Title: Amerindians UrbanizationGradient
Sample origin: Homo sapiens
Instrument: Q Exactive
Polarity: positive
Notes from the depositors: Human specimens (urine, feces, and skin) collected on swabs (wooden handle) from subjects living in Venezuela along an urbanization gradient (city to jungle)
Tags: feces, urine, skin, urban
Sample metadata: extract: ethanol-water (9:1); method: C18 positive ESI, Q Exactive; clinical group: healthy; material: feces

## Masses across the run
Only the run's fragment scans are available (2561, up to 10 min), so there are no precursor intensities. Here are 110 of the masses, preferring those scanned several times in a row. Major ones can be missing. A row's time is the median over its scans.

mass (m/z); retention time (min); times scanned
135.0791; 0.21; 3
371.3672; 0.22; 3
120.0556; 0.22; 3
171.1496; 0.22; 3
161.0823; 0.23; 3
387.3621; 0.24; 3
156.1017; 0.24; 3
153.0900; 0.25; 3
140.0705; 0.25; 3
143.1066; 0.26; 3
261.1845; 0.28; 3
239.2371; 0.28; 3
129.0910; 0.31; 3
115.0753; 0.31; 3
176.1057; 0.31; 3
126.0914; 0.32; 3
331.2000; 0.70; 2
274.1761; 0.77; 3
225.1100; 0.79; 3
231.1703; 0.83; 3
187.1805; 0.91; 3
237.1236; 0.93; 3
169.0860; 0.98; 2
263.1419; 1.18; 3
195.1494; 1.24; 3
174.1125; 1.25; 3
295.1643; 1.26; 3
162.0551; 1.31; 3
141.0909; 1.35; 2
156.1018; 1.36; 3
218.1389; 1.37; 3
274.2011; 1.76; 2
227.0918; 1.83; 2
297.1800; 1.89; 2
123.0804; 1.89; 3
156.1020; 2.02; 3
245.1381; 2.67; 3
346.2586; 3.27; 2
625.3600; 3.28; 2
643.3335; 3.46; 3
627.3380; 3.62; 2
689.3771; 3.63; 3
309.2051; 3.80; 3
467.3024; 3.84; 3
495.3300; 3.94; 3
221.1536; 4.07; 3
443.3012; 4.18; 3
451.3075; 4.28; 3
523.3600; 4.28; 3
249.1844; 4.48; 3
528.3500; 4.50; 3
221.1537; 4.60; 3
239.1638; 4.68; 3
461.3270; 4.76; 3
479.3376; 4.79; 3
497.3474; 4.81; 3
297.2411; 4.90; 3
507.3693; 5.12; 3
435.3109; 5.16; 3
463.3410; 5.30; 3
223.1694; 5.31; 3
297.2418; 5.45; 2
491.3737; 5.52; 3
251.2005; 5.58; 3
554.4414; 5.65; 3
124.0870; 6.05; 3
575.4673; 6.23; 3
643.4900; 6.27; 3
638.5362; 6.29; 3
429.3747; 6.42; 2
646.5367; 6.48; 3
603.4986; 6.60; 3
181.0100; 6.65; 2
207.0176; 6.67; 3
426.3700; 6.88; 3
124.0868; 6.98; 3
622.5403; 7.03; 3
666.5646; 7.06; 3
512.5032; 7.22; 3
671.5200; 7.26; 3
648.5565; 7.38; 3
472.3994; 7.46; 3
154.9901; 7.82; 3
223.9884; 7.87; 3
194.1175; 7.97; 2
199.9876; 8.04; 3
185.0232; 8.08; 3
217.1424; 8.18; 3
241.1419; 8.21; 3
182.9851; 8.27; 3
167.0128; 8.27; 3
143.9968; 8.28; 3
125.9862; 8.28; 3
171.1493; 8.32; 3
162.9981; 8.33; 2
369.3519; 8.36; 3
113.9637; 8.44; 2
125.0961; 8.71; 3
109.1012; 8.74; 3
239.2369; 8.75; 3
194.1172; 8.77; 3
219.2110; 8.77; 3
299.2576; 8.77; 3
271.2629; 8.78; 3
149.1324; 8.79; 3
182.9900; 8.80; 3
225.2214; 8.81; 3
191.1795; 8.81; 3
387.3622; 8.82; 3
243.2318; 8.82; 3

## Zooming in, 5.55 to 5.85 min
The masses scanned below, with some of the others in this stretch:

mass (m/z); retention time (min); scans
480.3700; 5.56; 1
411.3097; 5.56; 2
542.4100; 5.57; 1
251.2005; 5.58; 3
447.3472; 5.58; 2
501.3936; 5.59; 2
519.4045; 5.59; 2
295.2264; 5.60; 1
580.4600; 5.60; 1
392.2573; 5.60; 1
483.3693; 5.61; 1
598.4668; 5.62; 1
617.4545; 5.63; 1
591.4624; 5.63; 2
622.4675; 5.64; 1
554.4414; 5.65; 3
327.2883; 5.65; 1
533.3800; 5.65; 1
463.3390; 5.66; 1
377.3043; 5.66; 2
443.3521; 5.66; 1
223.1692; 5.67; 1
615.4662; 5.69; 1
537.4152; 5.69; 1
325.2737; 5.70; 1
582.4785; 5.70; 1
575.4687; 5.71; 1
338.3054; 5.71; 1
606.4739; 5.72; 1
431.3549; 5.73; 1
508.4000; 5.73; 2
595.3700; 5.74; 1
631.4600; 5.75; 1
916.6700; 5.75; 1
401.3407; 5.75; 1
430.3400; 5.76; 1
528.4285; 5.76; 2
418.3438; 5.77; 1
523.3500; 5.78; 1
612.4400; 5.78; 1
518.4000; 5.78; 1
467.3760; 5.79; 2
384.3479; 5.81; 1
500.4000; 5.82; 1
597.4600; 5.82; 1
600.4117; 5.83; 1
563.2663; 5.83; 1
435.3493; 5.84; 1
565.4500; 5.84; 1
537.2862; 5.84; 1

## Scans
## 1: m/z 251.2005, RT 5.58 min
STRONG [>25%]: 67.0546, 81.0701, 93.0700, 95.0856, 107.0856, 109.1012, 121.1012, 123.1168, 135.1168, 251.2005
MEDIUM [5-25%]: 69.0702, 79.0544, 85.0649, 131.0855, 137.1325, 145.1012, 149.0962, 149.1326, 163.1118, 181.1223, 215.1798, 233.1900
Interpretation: Composition C16H27O2+; not identified further. Class: Fatty Acyls.
Peak formulas, by exact mass: 67.0546 C5H7+ loss of C11H20O2; 69.0702 C5H9+ loss of C11H18O2; 79.0544 C6H7+ loss of C10H20O2; 81.0701 C6H9+ loss of C10H18O2; 85.0649 C5H9O+ loss of C11H18O; 93.0700 C7H9+ loss of C9H18O2; 95.0856 C7H11+ loss of C9H16O2; 107.0856 C8H11+ loss of C8H16O2; 109.1012 C8H13+ loss of C8H14O2; 123.1168 C9H15+ loss of C7H12O2; 131.0855 C10H11+; 137.1325 C10H17+ loss of C6H10O2; 149.0962 C10H13O+ loss of C6H14O; 149.1326 C11H17+ loss of C5H10O2; 163.1118 C11H15O+ loss of C5H12O; 181.1223 C11H17O2+ loss of C5H10; 215.1798 C16H23+ loss of 2 H2O; 233.1900 C16H25O+ loss of H2O; 251.2005 precursor

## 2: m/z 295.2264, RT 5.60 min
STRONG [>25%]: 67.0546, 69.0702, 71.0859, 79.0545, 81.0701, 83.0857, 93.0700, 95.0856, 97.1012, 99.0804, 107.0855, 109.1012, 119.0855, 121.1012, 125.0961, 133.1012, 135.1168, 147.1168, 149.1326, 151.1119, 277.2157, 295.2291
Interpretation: Composition C18H31O3+; not identified further.
Peak formulas, by exact mass: 67.0546 C5H7+; 69.0702 C5H9+; 71.0859 C5H11+; 79.0545 C6H7+; 81.0701 C6H9+; 83.0857 C6H11+; 93.0700 C7H9+; 95.0856 C7H11+; 97.1012 C7H13+ loss of C11H18O3; 99.0804 C6H11O+ loss of C12H20O2; 107.0855 C8H11+ loss of C10H20O3; 109.1012 C8H13+ loss of C10H18O3; 119.0855 C9H11+ loss of C9H20O3; 125.0961 C8H13O+ loss of C10H18O2; 147.1168 C11H15+ loss of C7H16O3; 149.1326 C11H17+ loss of C7H14O3; 151.1119 C10H15O+ loss of C8H16O2; 277.2157 C18H29O2+ loss of H2O; 295.2291 precursor

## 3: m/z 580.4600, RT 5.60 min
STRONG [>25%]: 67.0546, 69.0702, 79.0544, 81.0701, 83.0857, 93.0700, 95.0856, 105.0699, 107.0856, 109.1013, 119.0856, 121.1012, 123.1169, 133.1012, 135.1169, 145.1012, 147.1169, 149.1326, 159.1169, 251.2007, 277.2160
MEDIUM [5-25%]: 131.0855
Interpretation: Small ions: 159.1169 C12H15+, 149.1326 C11H17+, 147.1169 C11H15+, 145.1012 C11H13+, 131.0855 C10H11+, 123.1169 C9H15+, 119.0856 C9H11+, 109.1013 C8H13+, 107.0856 C8H11+, 105.0699 C8H9+, 95.0856 C7H11+, 93.0700 C7H9+, 83.0857 C6H11+, 81.0701 C6H9+, 79.0544 C6H7+, 69.0702 C5H9+, 67.0546 C5H7+. Ranked ion formulas (unconfirmed): C34H62NO6+, score 0.24.

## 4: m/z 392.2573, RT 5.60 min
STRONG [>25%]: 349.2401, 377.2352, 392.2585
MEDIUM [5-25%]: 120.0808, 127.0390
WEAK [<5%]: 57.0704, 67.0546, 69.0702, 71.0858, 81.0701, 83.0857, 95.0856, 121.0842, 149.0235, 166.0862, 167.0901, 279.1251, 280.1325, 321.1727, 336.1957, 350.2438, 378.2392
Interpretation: Small ions: 120.0808 C8H10N+, 95.0856 C7H11+, 83.0857 C6H11+, 81.0701 C6H9+, 71.0858 C5H11+, 69.0702 C5H9+, 67.0546 C5H7+, 57.0704 C4H9+. Often a marker: 120.0808 (phenylalanine immonium); isomers are possible. Ranked ion formulas (unconfirmed): C18H38N3O4S+, score 0.12.

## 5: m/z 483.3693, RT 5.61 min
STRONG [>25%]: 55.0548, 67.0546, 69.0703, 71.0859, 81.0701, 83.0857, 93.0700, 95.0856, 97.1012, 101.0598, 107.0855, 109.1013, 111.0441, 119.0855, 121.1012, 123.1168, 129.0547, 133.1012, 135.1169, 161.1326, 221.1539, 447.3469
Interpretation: Best ion formula, uncertain: C28H51O6+. This ion alone may not settle the call.
Peak formulas, by exact mass: 55.0548 C4H7+; 67.0546 C5H7+; 69.0703 C5H9+; 71.0859 C5H11+; 81.0701 C6H9+; 83.0857 C6H11+; 93.0700 C7H9+; 95.0856 C7H11+; 97.1012 C7H13+; 101.0598 C5H9O2+; 107.0855 C8H11+; 109.1013 C8H13+; 111.0441 C6H7O2+; 119.0855 C9H11+; 123.1168 C9H15+; 129.0547 C6H9O3+; 161.1326 C12H17+; 221.1539 C14H21O2+; 447.3469 C28H47O4+ loss of 2 H2O

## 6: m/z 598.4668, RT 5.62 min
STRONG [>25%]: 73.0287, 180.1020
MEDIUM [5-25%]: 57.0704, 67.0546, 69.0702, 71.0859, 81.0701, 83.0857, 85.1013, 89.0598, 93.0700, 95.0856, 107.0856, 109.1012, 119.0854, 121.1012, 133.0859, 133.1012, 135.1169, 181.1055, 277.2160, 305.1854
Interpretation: Ranked ion formulas (unconfirmed): C34H64NO7+, score 0.61. If C34H64NO7+: assigned product ions: 277.2160 C18H29O2+, 180.1020 C10H14NO2+, 119.0854 C9H11+, 109.1012 C8H13+, 107.0856 C8H11+, 95.0856 C7H11+, 93.0700 C7H9+, 85.1013 C6H13+, 83.0857 C6H11+, 81.0701 C6H9+, 73.0287 C3H5O2+, 71.0859 C5H11+, 69.0702 C5H9+, 67.0546 C5H7+, 57.0704 C4H9+.

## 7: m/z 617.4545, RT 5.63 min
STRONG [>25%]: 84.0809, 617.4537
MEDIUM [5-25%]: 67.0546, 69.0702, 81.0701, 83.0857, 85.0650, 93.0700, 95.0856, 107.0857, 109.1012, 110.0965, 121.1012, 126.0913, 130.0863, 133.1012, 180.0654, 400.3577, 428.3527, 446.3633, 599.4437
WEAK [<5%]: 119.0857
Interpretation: Neutral losses: H2O to 599.4437. Ranked ion formulas (unconfirmed): C36H61N2O6+, score 0.53. The first would be C36H60N2O6 as [M+H]+. If C36H61N2O6+: fragments: 599.4437 C36H59N2O5+, 446.3633 C28H48NO3+, 428.3527 C28H46NO2+, 400.3577 C27H46NO+, 180.0654 C9H10NO3+, 130.0863 C6H12NO2+, 126.0913 C7H12NO+, 119.0857 C9H11+, 110.0965 C7H12N+, 109.1012 C8H13+, 107.0857 C8H11+, 95.0856 C7H11+, 93.0700 C7H9+, 85.0650 C5H9O+, 84.0809 C5H10N+, 83.0857 C6H11+, 81.0701 C6H9+, 69.0702 C5H9+, 67.0546 C5H7+.

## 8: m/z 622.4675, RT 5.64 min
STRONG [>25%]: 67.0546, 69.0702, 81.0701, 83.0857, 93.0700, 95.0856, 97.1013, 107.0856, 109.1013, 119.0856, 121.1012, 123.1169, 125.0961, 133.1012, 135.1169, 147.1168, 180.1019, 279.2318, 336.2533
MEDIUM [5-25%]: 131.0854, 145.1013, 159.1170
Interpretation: Ranked ion formulas (unconfirmed): C36H64NO7+, score 0.55. If C36H64NO7+: assigned product ions: 336.2533 C20H34NO3+, 279.2318 C18H31O2+, 180.1019 C10H14NO2+, 159.1170 C12H15+, 147.1168 C11H15+, 145.1013 C11H13+, 131.0854 C10H11+, 125.0961 C8H13O+, 123.1169 C9H15+, 119.0856 C9H11+, 109.1013 C8H13+, 107.0856 C8H11+, 97.1013 C7H13+, 95.0856 C7H11+, 93.0700 C7H9+, 83.0857 C6H11+, 81.0701 C6H9+, 69.0702 C5H9+, 67.0546 C5H7+.

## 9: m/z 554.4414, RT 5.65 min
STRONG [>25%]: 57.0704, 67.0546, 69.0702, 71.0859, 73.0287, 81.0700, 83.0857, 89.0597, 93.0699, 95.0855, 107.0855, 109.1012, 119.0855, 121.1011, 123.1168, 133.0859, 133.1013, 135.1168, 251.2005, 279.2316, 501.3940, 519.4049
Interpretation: Likely formula C32H56O6 ([M+NH4]+, ion C32H60NO6+).
Peak formulas, by exact mass: 57.0704 C4H9+; 67.0546 C5H7+; 69.0702 C5H9+; 71.0859 C5H11+; 73.0287 C3H5O2+; 81.0700 C6H9+; 83.0857 C6H11+; 93.0699 C7H9+; 95.0855 C7H11+; 107.0855 C8H11+; 109.1012 C8H13+; 119.0855 C9H11+; 123.1168 C9H15+; 251.2005 C16H27O2+; 279.2316 C18H31O2+; 501.3940 C32H53O4+ loss of 2 H2O + NH3; 519.4049 C32H55O5+ loss of H2O + NH3

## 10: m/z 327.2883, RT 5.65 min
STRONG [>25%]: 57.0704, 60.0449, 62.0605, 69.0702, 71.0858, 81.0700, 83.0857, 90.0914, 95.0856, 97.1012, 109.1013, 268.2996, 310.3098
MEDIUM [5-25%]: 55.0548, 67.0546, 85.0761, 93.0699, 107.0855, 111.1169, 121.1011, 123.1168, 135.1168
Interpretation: Composition C20H39O3+; not identified further.
Peak formulas, by exact mass: 55.0548 C4H7+; 57.0704 C4H9+; 67.0546 C5H7+; 69.0702 C5H9+; 71.0858 C5H11+; 81.0700 C6H9+; 83.0857 C6H11+; 93.0699 C7H9+; 95.0856 C7H11+; 97.1012 C7H13+; 107.0855 C8H11+; 109.1013 C8H13+; 111.1169 C8H15+; 123.1168 C9H15+

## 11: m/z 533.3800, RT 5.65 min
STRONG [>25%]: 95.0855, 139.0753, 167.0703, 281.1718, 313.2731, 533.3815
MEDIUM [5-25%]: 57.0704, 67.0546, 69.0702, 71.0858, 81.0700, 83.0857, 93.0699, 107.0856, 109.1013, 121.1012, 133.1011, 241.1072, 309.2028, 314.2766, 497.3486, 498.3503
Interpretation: Best ion formula, uncertain: C30H54NaO6+. This ion alone may not settle the call.
Peak formulas, by exact mass: 57.0704 C4H9+; 67.0546 C5H7+; 69.0702 C5H9+; 71.0858 C5H11+; 81.0700 C6H9+; 83.0857 C6H11+; 93.0699 C7H9+; 95.0855 C7H11+; 107.0856 C8H11+; 109.1013 C8H13+; 139.0753 C8H11O2+; 167.0703 C9H11O3+; 241.1072 C12H17O5+; 281.1718 C14H26NaO4+; 309.2028 C16H30NaO4+; 313.2731 C19H37O3+; 533.3815 precursor

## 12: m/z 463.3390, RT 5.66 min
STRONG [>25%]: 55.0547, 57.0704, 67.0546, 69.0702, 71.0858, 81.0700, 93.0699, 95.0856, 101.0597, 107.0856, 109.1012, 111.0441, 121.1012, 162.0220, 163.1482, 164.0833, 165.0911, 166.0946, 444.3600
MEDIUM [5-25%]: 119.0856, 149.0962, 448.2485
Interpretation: Best ion formula, uncertain: C28H47O5+. This scan alone may not settle the call.
Peak formulas, by exact mass: 55.0547 C4H7+; 57.0704 C4H9+; 67.0546 C5H7+; 69.0702 C5H9+; 71.0858 C5H11+; 81.0700 C6H9+; 93.0699 C7H9+; 95.0856 C7H11+; 101.0597 C5H9O2+; 107.0856 C8H11+; 109.1012 C8H13+; 111.0441 C6H7O2+; 119.0856 C9H11+; 149.0962 C10H13O+; 163.1482 C12H19+; 164.0833 C10H12O2+•; 165.0911 C10H13O2+

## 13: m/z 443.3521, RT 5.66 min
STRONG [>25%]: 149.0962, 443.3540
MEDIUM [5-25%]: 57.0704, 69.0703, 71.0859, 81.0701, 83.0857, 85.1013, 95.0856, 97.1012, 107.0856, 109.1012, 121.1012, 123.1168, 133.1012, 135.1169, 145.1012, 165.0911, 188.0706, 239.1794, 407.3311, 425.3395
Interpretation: Likely formula C29H46O3 ([M+H]+, ion C29H47O3+).
Peak formulas, by exact mass: 57.0704 C4H9+; 69.0703 C5H9+; 71.0859 C5H11+; 81.0701 C6H9+; 83.0857 C6H11+; 85.1013 C6H13+; 95.0856 C7H11+; 97.1012 C7H13+; 107.0856 C8H11+; 109.1012 C8H13+; 123.1168 C9H15+; 145.1012 C11H13+; 149.0962 C10H13O+; 165.0911 C10H13O2+; 239.1794 C18H23+; 407.3311 C29H43O+ loss of 2 H2O; 425.3395 C29H45O2+ loss of H2O; 443.3540 precursor

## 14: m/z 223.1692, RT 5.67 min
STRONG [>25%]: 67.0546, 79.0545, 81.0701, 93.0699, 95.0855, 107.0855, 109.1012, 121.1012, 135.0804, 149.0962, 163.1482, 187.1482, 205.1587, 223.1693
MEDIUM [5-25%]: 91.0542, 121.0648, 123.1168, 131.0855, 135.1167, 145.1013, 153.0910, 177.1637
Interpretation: Composition C14H23O2+; not identified further.
Peak formulas, by exact mass: 67.0546 C5H7+ loss of C9H16O2; 79.0545 C6H7+ loss of C8H16O2; 81.0701 C6H9+ loss of C8H14O2; 91.0542 C7H7+ loss of C7H16O2; 93.0699 C7H9+ loss of C7H14O2; 95.0855 C7H11+ loss of C7H12O2; 107.0855 C8H11+ loss of C6H12O2; 109.1012 C8H13+ loss of C6H10O2; 121.0648 C8H9O+ loss of C6H14O; 123.1168 C9H15+ loss of C5H8O2; 135.0804 C9H11O+ loss of C5H12O; 145.1013 C11H13+; 149.0962 C10H13O+ loss of C4H10O; 153.0910 C9H13O2+ loss of C5H10; 163.1482 C12H19+ loss of C2H4O2; 177.1637 C13H21+ loss of CH2O2; 187.1482 C14H19+ loss of 2 H2O; 205.1587 C14H21O+ loss of H2O; 223.1693 precursor

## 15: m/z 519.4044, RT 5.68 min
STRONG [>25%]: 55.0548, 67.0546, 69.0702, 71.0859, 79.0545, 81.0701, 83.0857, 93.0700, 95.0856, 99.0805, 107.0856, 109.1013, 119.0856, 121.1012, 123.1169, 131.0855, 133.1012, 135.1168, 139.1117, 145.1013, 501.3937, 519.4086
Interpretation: Elutes with scan 9, and the two masses fit one molecule, C32H56O6, as [M+NH4]+ there and [M+H-H2O]+ here. The ion is then C32H55O5+.
Peak formulas, by exact mass: 55.0548 C4H7+; 67.0546 C5H7+; 69.0702 C5H9+; 71.0859 C5H11+; 79.0545 C6H7+; 81.0701 C6H9+; 83.0857 C6H11+; 93.0700 C7H9+; 95.0856 C7H11+; 99.0805 C6H11O+; 107.0856 C8H11+; 109.1013 C8H13+; 119.0856 C9H11+; 123.1169 C9H15+; 131.0855 C10H11+; 139.1117 C9H15O+; 145.1013 C11H13+; 501.3937 C32H53O4+ loss of H2O; 519.4086 precursor

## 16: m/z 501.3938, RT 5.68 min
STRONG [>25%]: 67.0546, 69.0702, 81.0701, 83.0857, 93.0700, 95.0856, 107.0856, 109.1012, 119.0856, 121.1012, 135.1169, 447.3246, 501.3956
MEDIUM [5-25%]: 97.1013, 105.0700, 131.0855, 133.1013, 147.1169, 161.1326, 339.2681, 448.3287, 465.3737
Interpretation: Comes out with scan 9, and together they fit one molecule, C32H56O6, as [M+NH4]+ there and [M+H-2H2O]+ here. So this ion is probably C32H53O4+.
Peak formulas, by exact mass: 67.0546 C5H7+; 69.0702 C5H9+; 81.0701 C6H9+; 83.0857 C6H11+; 93.0700 C7H9+; 95.0856 C7H11+; 97.1013 C7H13+; 105.0700 C8H9+; 107.0856 C8H11+; 109.1012 C8H13+; 119.0856 C9H11+; 131.0855 C10H11+; 147.1169 C11H15+; 161.1326 C12H17+; 339.2681 C24H35O+ loss of C8H18O3; 465.3737 C32H49O2+ loss of 2 H2O; 501.3956 precursor

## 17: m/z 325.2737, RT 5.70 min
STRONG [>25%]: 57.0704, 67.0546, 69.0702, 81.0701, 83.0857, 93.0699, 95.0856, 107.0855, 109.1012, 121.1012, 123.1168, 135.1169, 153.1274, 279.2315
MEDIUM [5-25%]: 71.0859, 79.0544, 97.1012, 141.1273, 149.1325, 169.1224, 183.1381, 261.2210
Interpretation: Likely formula C20H36O3 ([M+H]+, ion C20H37O3+). Class: Fatty Acyls.
Peak formulas, by exact mass: 57.0704 C4H9+; 67.0546 C5H7+; 69.0702 C5H9+; 71.0859 C5H11+; 79.0544 C6H7+; 81.0701 C6H9+; 83.0857 C6H11+; 93.0699 C7H9+; 95.0856 C7H11+; 97.1012 C7H13+; 107.0855 C8H11+; 109.1012 C8H13+; 123.1168 C9H15+; 141.1273 C9H17O+ loss of C11H20O2; 149.1325 C11H17+ loss of C9H20O3; 153.1274 C10H17O+ loss of C10H20O2; 169.1224 C10H17O2+ loss of C10H20O; 183.1381 C11H19O2+ loss of C9H18O; 261.2210 C18H29O+; 279.2315 C18H31O2+ loss of C2H6O

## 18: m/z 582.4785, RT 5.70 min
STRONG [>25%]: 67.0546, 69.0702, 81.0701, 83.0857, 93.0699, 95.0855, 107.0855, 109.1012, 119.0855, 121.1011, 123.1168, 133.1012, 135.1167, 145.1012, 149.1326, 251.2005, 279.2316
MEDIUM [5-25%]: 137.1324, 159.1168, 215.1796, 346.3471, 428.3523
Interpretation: Small ions: 159.1168 C12H15+, 149.1326 C11H17+, 145.1012 C11H13+, 137.1324 C10H17+, 123.1168 C9H15+, 119.0855 C9H11+, 109.1012 C8H13+, 107.0855 C8H11+, 95.0855 C7H11+, 93.0699 C7H9+, 83.0857 C6H11+, 81.0701 C6H9+, 69.0702 C5H9+, 67.0546 C5H7+.

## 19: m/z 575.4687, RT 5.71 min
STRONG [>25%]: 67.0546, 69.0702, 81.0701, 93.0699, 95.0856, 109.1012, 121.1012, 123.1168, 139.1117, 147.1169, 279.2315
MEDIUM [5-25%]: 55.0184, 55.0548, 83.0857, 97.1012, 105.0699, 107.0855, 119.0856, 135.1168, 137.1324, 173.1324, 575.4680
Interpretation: Best ion formula, uncertain: C36H63O5+.
Peak formulas, by exact mass: 55.0184 C3H3O+; 55.0548 C4H7+; 67.0546 C5H7+; 69.0702 C5H9+; 81.0701 C6H9+; 83.0857 C6H11+; 93.0699 C7H9+; 95.0856 C7H11+; 97.1012 C7H13+; 105.0699 C8H9+; 107.0855 C8H11+; 109.1012 C8H13+; 119.0856 C9H11+; 123.1168 C9H15+; 137.1324 C10H17+; 139.1117 C9H15O+; 147.1169 C11H15+; 173.1324 C13H17+; 279.2315 C18H31O2+; 575.4680 precursor

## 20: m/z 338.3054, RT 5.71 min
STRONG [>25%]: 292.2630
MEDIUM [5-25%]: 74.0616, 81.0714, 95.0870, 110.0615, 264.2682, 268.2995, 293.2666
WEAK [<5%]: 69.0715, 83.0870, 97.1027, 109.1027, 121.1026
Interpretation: Best ion formula, uncertain: C21H40NO2+. This ion alone may not settle the call.
Peak formulas, by exact mass: 264.2682 C18H34N+ loss of C3H6O2; 268.2995 C18H38N+ loss of C3H2O2; 292.2630 C19H34NO+ loss of C2H6O

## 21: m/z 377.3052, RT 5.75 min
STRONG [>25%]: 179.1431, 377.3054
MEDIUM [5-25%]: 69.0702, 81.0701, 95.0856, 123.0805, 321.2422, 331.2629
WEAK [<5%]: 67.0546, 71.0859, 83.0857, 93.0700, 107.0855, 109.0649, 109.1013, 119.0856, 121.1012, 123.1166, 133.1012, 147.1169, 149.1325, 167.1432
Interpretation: Likely formula C24H40O3 ([M+H]+, ion C24H41O3+). Class: Fatty Acyls.
Ranked candidates for C24H40O3 [M+H]+: CCCCCc1oc(C=CCCCCCCCCC(=O)OCC)c(C)c1C (in silico) 16%; none of these 84%
Peak formulas, by exact mass: 67.0546 C5H7+; 69.0702 C5H9+; 71.0859 C5H11+; 81.0701 C6H9+; 83.0857 C6H11+; 93.0700 C7H9+; 95.0856 C7H11+; 107.0855 C8H11+; 109.0649 C7H9O+; 109.1013 C8H13+; 119.0856 C9H11+; 123.0805 C8H11O+; 123.1166 C9H15+; 147.1169 C11H15+; 149.1325 C11H17+; 167.1432 C11H19O+; 179.1431 C12H19O+ loss of C12H22O2; 321.2422 C20H33O3+ loss of C4H8; 331.2629 C22H35O2+ loss of C2H6O; 377.3054 precursor

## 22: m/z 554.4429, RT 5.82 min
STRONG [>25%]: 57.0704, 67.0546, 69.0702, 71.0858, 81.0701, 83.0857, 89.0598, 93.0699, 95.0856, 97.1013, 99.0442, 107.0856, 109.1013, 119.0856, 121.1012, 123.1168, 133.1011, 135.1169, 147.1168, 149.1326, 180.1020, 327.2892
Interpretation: Composition C32H60NO6+; not identified further.
Peak formulas, by exact mass: 57.0704 C4H9+; 67.0546 C5H7+; 69.0702 C5H9+; 71.0858 C5H11+; 81.0701 C6H9+; 83.0857 C6H11+; 93.0699 C7H9+; 95.0856 C7H11+; 97.1013 C7H13+; 99.0442 C5H7O2+; 107.0856 C8H11+; 109.1013 C8H13+; 119.0856 C9H11+; 123.1168 C9H15+; 147.1168 C11H15+; 149.1326 C11H17+; 180.1020 C10H14NO2+; 327.2892 C20H39O3+

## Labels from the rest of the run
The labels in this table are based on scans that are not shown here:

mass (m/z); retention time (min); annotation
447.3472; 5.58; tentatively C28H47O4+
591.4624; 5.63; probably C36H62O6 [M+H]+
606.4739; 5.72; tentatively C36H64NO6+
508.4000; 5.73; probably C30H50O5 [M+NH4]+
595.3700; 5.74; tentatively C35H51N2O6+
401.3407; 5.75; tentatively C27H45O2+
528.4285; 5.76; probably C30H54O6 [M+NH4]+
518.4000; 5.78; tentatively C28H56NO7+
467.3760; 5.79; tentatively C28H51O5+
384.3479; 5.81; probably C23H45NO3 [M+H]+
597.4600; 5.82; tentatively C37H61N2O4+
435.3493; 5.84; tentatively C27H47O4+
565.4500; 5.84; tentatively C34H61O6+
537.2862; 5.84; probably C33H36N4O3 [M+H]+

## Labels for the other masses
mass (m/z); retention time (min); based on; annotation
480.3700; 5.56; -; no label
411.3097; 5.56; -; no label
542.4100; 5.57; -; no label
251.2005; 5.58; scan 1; C16H27O2+
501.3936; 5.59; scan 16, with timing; probably [M+H-2H2O]+ of the molecule that gives 554.4414 (C32H56O6)
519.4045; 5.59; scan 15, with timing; probably [M+H-H2O]+ of the molecule that gives 554.4414 (C32H56O6)
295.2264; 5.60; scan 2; C18H31O3+
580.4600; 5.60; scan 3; no label
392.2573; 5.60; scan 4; no label
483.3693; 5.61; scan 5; tentatively C28H51O6+
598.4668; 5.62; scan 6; no label
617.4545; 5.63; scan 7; no label
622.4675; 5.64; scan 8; no label
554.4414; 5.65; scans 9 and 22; probably C32H56O6 [M+NH4]+
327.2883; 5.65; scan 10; C20H39O3+
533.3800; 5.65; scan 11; tentatively C30H54NaO6+
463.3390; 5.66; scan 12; tentatively C28H47O5+
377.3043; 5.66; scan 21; probably C24H40O3 [M+H]+
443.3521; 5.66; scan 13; probably C29H46O3 [M+H]+
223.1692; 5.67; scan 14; C14H23O2+
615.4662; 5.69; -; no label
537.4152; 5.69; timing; probably [M+H]+ of the molecule that gives 554.4414 (C32H56O6)
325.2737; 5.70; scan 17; probably C20H36O3 [M+H]+
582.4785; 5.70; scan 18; no label
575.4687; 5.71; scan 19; tentatively C36H63O5+
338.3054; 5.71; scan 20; tentatively C21H40NO2+
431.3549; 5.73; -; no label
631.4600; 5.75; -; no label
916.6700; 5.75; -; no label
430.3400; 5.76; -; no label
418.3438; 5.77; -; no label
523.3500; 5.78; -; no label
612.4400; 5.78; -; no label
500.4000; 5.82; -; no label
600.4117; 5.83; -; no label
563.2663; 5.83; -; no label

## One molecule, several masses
- At 5.65 min, 4 masses probably come from one molecule, C32H56O6: 554.4414 [M+NH4]+, 537.4152 [M+H]+, 519.4045 [M+H-H2O]+ and 501.3936 [M+H-2H2O]+.